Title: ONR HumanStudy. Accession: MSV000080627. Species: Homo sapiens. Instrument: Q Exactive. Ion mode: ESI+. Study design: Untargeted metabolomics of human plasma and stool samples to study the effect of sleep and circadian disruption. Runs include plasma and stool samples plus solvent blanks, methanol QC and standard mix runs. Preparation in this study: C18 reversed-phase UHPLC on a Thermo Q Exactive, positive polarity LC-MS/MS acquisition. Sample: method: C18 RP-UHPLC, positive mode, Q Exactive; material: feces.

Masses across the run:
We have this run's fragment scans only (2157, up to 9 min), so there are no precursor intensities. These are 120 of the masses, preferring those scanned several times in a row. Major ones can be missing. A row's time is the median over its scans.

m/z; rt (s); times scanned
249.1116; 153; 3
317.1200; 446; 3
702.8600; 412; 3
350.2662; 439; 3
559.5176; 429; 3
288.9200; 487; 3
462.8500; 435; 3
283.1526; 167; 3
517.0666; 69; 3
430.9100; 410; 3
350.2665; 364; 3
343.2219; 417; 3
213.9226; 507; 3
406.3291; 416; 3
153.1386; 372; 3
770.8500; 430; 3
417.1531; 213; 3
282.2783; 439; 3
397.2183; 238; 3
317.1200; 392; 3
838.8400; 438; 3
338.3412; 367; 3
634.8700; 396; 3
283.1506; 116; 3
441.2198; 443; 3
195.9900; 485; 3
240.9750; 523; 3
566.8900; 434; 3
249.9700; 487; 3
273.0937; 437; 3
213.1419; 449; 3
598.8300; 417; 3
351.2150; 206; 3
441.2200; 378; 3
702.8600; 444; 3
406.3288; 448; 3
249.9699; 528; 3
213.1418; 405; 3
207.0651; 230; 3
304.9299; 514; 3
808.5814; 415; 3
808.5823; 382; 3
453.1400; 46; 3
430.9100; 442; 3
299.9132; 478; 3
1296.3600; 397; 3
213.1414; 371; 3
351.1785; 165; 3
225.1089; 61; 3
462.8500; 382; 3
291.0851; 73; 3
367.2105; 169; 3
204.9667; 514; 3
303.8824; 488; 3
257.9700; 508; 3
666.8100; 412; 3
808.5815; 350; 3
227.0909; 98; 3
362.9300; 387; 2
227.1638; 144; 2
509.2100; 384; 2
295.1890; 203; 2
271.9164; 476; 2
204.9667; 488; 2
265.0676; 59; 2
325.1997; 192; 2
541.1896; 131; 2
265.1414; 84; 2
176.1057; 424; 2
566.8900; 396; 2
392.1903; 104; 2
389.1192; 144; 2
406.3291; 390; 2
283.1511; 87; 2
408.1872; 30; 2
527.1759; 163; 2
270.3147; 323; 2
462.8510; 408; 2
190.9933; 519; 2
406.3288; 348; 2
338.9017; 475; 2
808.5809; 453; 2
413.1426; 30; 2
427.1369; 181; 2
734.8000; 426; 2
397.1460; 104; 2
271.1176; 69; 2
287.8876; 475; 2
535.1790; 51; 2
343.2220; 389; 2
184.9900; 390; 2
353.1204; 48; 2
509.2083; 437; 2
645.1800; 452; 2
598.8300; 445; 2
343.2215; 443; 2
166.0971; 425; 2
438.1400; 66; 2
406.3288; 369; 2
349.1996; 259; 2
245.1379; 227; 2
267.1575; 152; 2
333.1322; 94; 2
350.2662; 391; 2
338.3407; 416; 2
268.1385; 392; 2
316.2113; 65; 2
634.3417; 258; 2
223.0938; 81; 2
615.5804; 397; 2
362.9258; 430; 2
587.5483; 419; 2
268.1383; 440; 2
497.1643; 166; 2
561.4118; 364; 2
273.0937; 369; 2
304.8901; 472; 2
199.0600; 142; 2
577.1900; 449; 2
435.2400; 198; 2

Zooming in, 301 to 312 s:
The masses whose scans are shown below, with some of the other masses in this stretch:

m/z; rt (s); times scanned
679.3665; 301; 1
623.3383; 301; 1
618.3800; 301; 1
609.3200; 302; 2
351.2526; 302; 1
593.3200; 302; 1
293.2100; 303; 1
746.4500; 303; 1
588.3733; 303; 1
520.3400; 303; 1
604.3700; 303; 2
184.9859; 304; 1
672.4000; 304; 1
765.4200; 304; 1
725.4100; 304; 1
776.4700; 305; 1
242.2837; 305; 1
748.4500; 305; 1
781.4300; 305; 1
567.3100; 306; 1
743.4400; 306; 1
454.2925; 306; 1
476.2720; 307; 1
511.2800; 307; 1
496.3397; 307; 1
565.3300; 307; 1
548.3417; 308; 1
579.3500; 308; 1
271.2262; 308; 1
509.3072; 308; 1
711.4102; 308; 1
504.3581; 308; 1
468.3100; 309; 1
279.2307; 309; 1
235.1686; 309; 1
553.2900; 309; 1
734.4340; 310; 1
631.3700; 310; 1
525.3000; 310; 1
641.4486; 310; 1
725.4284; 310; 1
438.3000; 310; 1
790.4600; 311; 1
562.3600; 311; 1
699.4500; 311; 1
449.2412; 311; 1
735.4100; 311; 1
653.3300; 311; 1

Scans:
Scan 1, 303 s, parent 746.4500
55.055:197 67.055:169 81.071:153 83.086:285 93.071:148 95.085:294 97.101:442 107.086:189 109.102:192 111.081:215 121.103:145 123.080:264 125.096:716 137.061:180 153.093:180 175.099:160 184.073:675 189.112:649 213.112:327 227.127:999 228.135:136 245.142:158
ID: By mass alone: 121.103 C9H13+, 109.102 C8H13+, 107.086 C8H11+, 97.101 C7H13+, 95.085 C7H11+, 93.071 C7H9+, 83.086 C6H11+, 81.071 C6H9+, 67.055 C5H7+, 55.055 C4H7+.

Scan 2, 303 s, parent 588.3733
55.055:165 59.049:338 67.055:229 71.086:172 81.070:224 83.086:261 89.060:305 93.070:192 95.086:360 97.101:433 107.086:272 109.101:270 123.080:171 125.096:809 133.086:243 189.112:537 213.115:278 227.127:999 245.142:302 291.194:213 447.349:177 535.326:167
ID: Ion formula probably C30H54NO10+.
Fragment ions:
m/z 535.326 C30H47O8+ (loss of 2 H2O + NH3)
m/z 447.349 C28H47O4+
m/z 291.194 C18H27O3+
m/z 227.127 C12H19O4+
m/z 189.112 C9H17O4+
m/z 133.086 C6H13O3+
m/z 125.096 C8H13O+
m/z 123.080 C8H11O+
m/z 109.101 C8H13+
m/z 107.086 C8H11+
m/z 97.101 C7H13+
m/z 95.086 C7H11+
m/z 93.070 C7H9+
m/z 89.060 C4H9O2+
m/z 83.086 C6H11+
m/z 81.070 C6H9+
m/z 71.086 C5H11+
m/z 67.055 C5H7+
m/z 59.049 C3H7O+
m/z 55.055 C4H7+

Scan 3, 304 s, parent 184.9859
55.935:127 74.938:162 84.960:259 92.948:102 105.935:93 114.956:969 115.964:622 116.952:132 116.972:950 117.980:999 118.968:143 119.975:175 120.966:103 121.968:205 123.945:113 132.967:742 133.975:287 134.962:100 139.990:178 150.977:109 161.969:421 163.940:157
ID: Reads as inorganic or metal-containing ion.

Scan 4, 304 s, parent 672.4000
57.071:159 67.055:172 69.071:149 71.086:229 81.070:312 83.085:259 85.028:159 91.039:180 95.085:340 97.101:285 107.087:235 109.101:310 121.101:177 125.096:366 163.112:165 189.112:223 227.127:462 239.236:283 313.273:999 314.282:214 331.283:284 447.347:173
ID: By mass alone: 121.101 C9H13+, 109.101 C8H13+, 107.087 C8H11+, 97.101 C7H13+, 95.085 C7H11+, 91.039 C3H7O3+, 85.028 C4H5O2+, 83.085 C6H11+, 81.070 C6H9+, 71.086 C5H11+, 69.071 C5H9+, 67.055 C5H7+, 57.071 C4H9+.

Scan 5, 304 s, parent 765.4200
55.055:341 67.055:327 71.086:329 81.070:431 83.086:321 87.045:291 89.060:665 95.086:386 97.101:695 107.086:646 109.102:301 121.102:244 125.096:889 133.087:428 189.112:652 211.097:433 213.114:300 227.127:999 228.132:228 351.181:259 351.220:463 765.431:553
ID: By mass alone: 121.102 C9H13+, 109.102 C8H13+, 107.086 C8H11+, 97.101 C7H13+, 95.086 C7H11+, 89.060 C4H9O2+, 87.045 C4H7O2+, 83.086 C6H11+, 81.070 C6H9+, 71.086 C5H11+, 67.055 C5H7+, 55.055 C4H7+.

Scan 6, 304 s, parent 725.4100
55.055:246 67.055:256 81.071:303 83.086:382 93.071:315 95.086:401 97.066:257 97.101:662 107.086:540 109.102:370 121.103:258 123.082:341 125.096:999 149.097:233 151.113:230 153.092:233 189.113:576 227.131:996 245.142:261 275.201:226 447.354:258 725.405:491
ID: By mass alone: 123.082 C8H11O+, 109.102 C8H13+, 107.086 C8H11+, 97.101 C7H13+, 97.066 C6H9O+, 95.086 C7H11+, 93.071 C7H9+, 83.086 C6H11+, 81.071 C6H9+, 67.055 C5H7+, 55.055 C4H7+.

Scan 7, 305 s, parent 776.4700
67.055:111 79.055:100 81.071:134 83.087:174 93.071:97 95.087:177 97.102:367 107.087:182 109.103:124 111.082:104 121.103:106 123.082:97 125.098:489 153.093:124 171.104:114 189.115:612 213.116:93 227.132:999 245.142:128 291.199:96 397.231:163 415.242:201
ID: By mass alone: 123.082 C8H11O+, 109.103 C8H13+, 107.087 C8H11+, 97.102 C7H13+, 95.087 C7H11+, 93.071 C7H9+, 83.087 C6H11+, 81.071 C6H9+, 79.055 C6H7+, 67.055 C5H7+.

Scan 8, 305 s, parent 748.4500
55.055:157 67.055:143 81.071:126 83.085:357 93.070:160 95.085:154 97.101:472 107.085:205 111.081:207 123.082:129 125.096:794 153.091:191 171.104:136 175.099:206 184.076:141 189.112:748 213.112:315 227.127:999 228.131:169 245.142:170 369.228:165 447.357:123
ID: By mass alone: 107.085 C8H11+, 97.101 C7H13+, 95.085 C7H11+, 93.070 C7H9+, 83.085 C6H11+, 81.071 C6H9+, 67.055 C5H7+, 55.055 C4H7+.

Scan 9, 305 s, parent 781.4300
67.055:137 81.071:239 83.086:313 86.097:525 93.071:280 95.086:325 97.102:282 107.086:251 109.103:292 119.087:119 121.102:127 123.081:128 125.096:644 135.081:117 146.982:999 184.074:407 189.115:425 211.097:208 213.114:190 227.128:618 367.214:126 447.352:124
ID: By mass alone: 135.081 C9H11O+, 123.081 C8H11O+, 121.102 C9H13+, 109.103 C8H13+, 107.086 C8H11+, 97.102 C7H13+, 95.086 C7H11+, 93.071 C7H9+, 86.097 C5H12N+, 83.086 C6H11+, 81.071 C6H9+, 67.055 C5H7+.

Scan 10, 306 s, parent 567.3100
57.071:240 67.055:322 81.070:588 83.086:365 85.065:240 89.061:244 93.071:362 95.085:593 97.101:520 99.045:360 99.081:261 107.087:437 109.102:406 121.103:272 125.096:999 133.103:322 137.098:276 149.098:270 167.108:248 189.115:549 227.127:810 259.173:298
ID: Ion formula probably C28H48NaO10+.
Fragment ions:
m/z 125.096 C8H13O+
m/z 121.103 C9H13+
m/z 109.102 C8H13+
m/z 107.087 C8H11+
m/z 99.081 C6H11O+
m/z 99.045 C5H7O2+
m/z 97.101 C7H13+
m/z 95.085 C7H11+
m/z 93.071 C7H9+
m/z 89.061 C4H9O2+
m/z 85.065 C5H9O+
m/z 83.086 C6H11+
m/z 81.070 C6H9+
m/z 67.055 C5H7+
m/z 57.071 C4H9+

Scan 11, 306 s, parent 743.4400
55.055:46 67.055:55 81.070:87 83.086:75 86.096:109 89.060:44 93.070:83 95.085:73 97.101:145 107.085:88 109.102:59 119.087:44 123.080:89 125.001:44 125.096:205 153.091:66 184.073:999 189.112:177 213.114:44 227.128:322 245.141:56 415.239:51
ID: By mass alone: 109.102 C8H13+, 107.085 C8H11+, 97.101 C7H13+, 93.070 C7H9+, 86.096 C5H12N+, 83.086 C6H11+, 81.070 C6H9+, 67.055 C5H7+.

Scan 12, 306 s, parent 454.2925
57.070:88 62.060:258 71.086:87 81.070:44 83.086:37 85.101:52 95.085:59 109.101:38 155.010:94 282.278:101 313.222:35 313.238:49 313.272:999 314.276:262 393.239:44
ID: [M+H]+ of LPE 16:0, C21H44NO7P (rule-based lipid annotation).
Fragment ions:
m/z 393.239 C19H38O6P+ (loss of C2H7NO)
m/z 313.272 C19H37O3+
m/z 313.238 C18H33O4+
m/z 282.278 C18H36NO+
m/z 155.010 C3H8O5P+
m/z 95.085 C7H11+
m/z 85.101 C6H13+
m/z 81.070 C6H9+
m/z 71.086 C5H11+
m/z 62.060 C2H8NO+
m/z 57.070 C4H9+

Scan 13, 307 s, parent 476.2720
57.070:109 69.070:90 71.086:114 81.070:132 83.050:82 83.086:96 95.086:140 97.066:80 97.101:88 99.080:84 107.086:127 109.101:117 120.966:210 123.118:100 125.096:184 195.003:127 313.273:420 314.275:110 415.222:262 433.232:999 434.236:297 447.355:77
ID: Comes out with scan 12, and together they fit one molecule, C21H44NO7P, as [M+H]+ there and [M+Na]+ here. C21H44NO7P, [M+Na]+: LPE 16:0 or an isomer (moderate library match).
Fragment ions:
m/z 433.232 C19H39NaO7P+ (loss of C2H5N)
m/z 415.222 C19H37NaO6P+ (loss of C2H7NO)
m/z 313.273 C19H37O3+
m/z 195.003 C3H9NaO6P+
m/z 125.096 C8H13O+
m/z 123.118 C9H15+
m/z 109.101 C8H13+
m/z 97.101 C7H13+
m/z 95.086 C7H11+
m/z 83.086 C6H11+
m/z 81.070 C6H9+
m/z 71.086 C5H11+
m/z 69.070 C5H9+
m/z 57.070 C4H9+

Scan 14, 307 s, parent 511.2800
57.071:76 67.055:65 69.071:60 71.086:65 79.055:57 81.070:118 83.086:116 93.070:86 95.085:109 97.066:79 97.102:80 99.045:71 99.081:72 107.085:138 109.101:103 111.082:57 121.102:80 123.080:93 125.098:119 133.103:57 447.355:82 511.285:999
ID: Ion formula probably C27H44O7P+. This ion alone may not settle the call.
Fragment ions:
m/z 511.285 precursor
m/z 123.080 C8H11O+
m/z 121.102 C9H13+
m/z 111.082 C7H11O+
m/z 109.101 C8H13+
m/z 107.085 C8H11+
m/z 99.081 C6H11O+
m/z 99.045 C5H7O2+
m/z 97.102 C7H13+
m/z 97.066 C6H9O+
m/z 95.085 C7H11+
m/z 93.070 C7H9+
m/z 83.086 C6H11+
m/z 81.070 C6H9+
m/z 79.055 C6H7+
m/z 71.086 C5H11+
m/z 69.071 C5H9+
m/z 67.055 C5H7+
m/z 57.071 C4H9+

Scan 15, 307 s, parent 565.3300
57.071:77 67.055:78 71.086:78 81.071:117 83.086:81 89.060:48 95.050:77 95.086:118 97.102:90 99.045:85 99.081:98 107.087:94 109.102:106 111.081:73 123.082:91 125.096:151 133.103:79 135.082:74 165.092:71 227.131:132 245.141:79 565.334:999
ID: By mass alone: 123.082 C8H11O+, 111.081 C7H11O+, 109.102 C8H13+, 107.087 C8H11+, 99.045 C5H7O2+, 97.102 C7H13+, 95.086 C7H11+, 89.060 C4H9O2+, 83.086 C6H11+, 81.071 C6H9+, 71.086 C5H11+, 67.055 C5H7+, 57.071 C4H9+.

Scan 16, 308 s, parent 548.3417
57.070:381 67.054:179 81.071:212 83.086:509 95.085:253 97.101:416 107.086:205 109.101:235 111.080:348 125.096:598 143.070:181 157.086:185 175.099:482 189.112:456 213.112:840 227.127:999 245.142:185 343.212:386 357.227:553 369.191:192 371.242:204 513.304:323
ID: Ion formula probably C27H50NO10+.
Fragment ions:
m/z 513.304 C27H45O9+ (loss of H2O + NH3)
m/z 371.242 C20H35O6+
m/z 357.227 C19H33O6+
m/z 343.212 C18H31O6+
m/z 227.127 C12H19O4+
m/z 213.112 C11H17O4+
m/z 189.112 C9H17O4+
m/z 157.086 C8H13O3+
m/z 143.070 C7H11O3+
m/z 125.096 C8H13O+
m/z 111.080 C7H11O+
m/z 109.101 C8H13+
m/z 107.086 C8H11+
m/z 97.101 C7H13+
m/z 95.085 C7H11+
m/z 83.086 C6H11+
m/z 81.071 C6H9+
m/z 67.054 C5H7+
m/z 57.070 C4H9+

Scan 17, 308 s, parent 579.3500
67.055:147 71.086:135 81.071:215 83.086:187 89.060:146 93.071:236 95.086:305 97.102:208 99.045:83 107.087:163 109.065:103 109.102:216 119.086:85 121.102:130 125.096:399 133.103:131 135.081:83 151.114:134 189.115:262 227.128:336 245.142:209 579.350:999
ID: By mass alone: 135.081 C9H11O+, 121.102 C9H13+, 119.086 C9H11+, 109.102 C8H13+, 107.087 C8H11+, 97.102 C7H13+, 95.086 C7H11+, 93.071 C7H9+, 89.060 C4H9O2+, 83.086 C6H11+, 81.071 C6H9+, 71.086 C5H11+, 67.055 C5H7+.

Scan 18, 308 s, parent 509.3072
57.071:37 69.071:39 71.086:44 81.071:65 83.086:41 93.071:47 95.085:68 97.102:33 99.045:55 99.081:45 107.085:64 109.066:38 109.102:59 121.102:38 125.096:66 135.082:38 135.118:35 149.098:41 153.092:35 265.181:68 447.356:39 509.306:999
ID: Ion formula probably C26H46NaO8+.
Fragment ions:
m/z 509.306 precursor
m/z 265.181 C16H25O3+
m/z 135.118 C10H15+
m/z 135.082 C9H11O+
m/z 125.096 C8H13O+
m/z 121.102 C9H13+
m/z 109.102 C8H13+
m/z 109.066 C7H9O+
m/z 107.085 C8H11+
m/z 99.081 C6H11O+
m/z 99.045 C5H7O2+
m/z 97.102 C7H13+
m/z 95.085 C7H11+
m/z 93.071 C7H9+
m/z 83.086 C6H11+
m/z 81.071 C6H9+
m/z 71.086 C5H11+
m/z 69.071 C5H9+
m/z 57.071 C4H9+

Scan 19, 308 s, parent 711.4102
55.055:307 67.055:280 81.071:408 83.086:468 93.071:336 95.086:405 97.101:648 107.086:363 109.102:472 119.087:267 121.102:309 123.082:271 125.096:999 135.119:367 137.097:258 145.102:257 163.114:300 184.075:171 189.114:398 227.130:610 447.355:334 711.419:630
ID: By mass alone: 137.097 C9H13O+, 123.082 C8H11O+, 121.102 C9H13+, 119.087 C9H11+, 109.102 C8H13+, 107.086 C8H11+, 97.101 C7H13+, 95.086 C7H11+, 93.071 C7H9+, 83.086 C6H11+, 81.071 C6H9+, 67.055 C5H7+, 55.055 C4H7+.

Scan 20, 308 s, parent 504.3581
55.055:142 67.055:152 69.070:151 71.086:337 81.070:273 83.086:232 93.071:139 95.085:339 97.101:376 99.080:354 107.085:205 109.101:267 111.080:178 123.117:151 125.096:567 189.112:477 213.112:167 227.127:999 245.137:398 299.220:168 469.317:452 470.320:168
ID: By mass alone: 123.117 C9H15+, 109.101 C8H13+, 107.085 C8H11+, 97.101 C7H13+, 95.085 C7H11+, 93.071 C7H9+, 83.086 C6H11+, 81.070 C6H9+, 71.086 C5H11+, 69.070 C5H9+, 67.055 C5H7+, 55.055 C4H7+.

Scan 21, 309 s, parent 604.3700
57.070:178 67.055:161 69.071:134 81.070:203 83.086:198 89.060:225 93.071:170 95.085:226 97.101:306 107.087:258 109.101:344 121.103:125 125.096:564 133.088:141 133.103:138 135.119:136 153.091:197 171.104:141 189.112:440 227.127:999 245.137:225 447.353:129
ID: Ion formula probably C30H54NO11+.
Fragment ions:
m/z 245.137 C12H21O5+
m/z 227.127 C12H19O4+
m/z 189.112 C9H17O4+
m/z 153.091 C9H13O2+
m/z 125.096 C8H13O+
m/z 121.103 C9H13+
m/z 109.101 C8H13+
m/z 107.087 C8H11+
m/z 97.101 C7H13+
m/z 95.085 C7H11+
m/z 93.071 C7H9+
m/z 89.060 C4H9O2+
m/z 83.086 C6H11+
m/z 81.070 C6H9+
m/z 69.071 C5H9+
m/z 67.055 C5H7+
m/z 57.070 C4H9+

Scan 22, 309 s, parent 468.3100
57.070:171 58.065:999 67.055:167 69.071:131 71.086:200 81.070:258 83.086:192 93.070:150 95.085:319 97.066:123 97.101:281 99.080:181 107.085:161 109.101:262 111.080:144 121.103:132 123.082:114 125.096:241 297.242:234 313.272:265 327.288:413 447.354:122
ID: [M+H]+ of LPE 17:0, C22H46NO7P (rule-based lipid annotation).
Fragment ions:
m/z 327.288 C20H39O3+
m/z 313.272 C19H37O3+
m/z 297.242 C18H33O3+
m/z 125.096 C8H13O+
m/z 123.082 C8H11O+
m/z 121.103 C9H13+
m/z 111.080 C7H11O+
m/z 109.101 C8H13+
m/z 107.085 C8H11+
m/z 99.080 C6H11O+
m/z 97.101 C7H13+
m/z 97.066 C6H9O+
m/z 95.085 C7H11+
m/z 93.070 C7H9+
m/z 83.086 C6H11+
m/z 81.070 C6H9+
m/z 71.086 C5H11+
m/z 69.071 C5H9+
m/z 67.055 C5H7+
m/z 58.065 C3H8N+
m/z 57.070 C4H9+

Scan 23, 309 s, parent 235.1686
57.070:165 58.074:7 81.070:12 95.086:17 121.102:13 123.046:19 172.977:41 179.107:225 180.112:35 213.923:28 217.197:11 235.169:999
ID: [M+H]+ of C15H22O2, probably 3,5-Ditert-butyl-4-hydroxybenzaldehyde, CC(C)(C)c1cc(C=O)cc(C(C)(C)C)c1O.
Structure candidates for C15H22O2 [M+H]+, most likely first:
3,5-Ditert-butyl-4-hydroxybenzaldehyde, CC(C)(C)c1cc(C=O)cc(C(C)(C)C)c1O: 85%
3,5-Di-tert-butylsalicylaldehyde, CC(C)(C)c1cc(C=O)c(O)c(C(C)(C)C)c1: 6%
other: 9%
Fragment ions:
m/z 235.169 precursor
m/z 179.107 C11H15O2+ (*c1cc(C=O)cc(C(C)(C)C)c1O)
m/z 121.102 C9H13+
m/z 95.086 C7H11+
m/z 81.070 C6H9+
m/z 57.070 C4H9+ (*C(C)(C)C)

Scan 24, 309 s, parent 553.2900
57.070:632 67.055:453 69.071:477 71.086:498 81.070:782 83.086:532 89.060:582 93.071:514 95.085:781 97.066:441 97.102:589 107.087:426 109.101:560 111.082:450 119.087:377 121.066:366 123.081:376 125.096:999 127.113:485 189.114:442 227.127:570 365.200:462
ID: By mass alone: 123.081 C8H11O+, 111.082 C7H11O+, 109.101 C8H13+, 107.087 C8H11+, 97.102 C7H13+, 97.066 C6H9O+, 95.085 C7H11+, 93.071 C7H9+, 89.060 C4H9O2+, 83.086 C6H11+, 81.070 C6H9+, 71.086 C5H11+, 69.071 C5H9+, 67.055 C5H7+, 57.070 C4H9+.

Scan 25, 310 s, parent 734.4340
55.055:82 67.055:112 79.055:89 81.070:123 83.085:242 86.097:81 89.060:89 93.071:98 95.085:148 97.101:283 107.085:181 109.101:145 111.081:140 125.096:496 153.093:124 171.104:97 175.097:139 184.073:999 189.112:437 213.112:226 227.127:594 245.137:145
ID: By mass alone: 109.101 C8H13+, 107.085 C8H11+, 97.101 C7H13+, 95.085 C7H11+, 93.071 C7H9+, 89.060 C4H9O2+, 86.097 C5H12N+, 83.085 C6H11+, 81.070 C6H9+, 79.055 C6H7+, 67.055 C5H7+, 55.055 C4H7+.

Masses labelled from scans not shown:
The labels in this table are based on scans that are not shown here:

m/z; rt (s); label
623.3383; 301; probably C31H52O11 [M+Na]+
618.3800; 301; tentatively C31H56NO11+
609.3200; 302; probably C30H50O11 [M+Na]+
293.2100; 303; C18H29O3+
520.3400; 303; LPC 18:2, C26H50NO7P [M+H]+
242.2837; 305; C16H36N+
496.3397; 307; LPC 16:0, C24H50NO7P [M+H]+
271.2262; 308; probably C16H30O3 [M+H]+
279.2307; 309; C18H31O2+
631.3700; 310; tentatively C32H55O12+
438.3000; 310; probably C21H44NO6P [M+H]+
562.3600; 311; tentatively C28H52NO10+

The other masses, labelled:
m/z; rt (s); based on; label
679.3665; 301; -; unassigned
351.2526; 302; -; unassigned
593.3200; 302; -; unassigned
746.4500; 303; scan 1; unassigned
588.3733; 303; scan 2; tentatively C30H54NO10+
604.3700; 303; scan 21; tentatively C30H54NO11+
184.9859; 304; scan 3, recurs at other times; probably an inorganic or metal-containing ion (perhaps background, or a peak's tail)
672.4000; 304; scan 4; unassigned
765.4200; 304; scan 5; unassigned
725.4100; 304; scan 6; unassigned
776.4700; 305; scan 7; unassigned
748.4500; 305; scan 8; unassigned
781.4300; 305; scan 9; unassigned
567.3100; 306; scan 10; tentatively C28H48NaO10+
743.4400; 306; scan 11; unassigned
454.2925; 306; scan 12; LPE 16:0, C21H44NO7P [M+H]+
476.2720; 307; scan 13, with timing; probably [M+Na]+ of the molecule that gives 454.2925 (LPE 16:0)
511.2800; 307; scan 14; tentatively C27H44O7P+
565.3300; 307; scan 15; unassigned
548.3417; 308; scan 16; tentatively C27H50NO10+
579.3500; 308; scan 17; unassigned
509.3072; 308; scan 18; tentatively C26H46NaO8+
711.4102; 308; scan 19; unassigned
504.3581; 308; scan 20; unassigned
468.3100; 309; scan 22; LPE 17:0, C22H46NO7P [M+H]+
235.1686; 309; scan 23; likely 3,5-Ditert-butyl-4-hydroxybenzaldehyde, C15H22O2 [M+H]+, usually a lab contaminant
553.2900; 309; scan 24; unassigned
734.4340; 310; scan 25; unassigned
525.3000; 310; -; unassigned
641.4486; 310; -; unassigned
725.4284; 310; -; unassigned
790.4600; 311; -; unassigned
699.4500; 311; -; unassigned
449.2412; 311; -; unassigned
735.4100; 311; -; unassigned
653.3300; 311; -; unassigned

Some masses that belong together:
- At 306 s, 2 masses probably come from one molecule, LPE 16:0 (C21H44NO7P): 454.2925 [M+H]+ and 476.2720 [M+Na]+.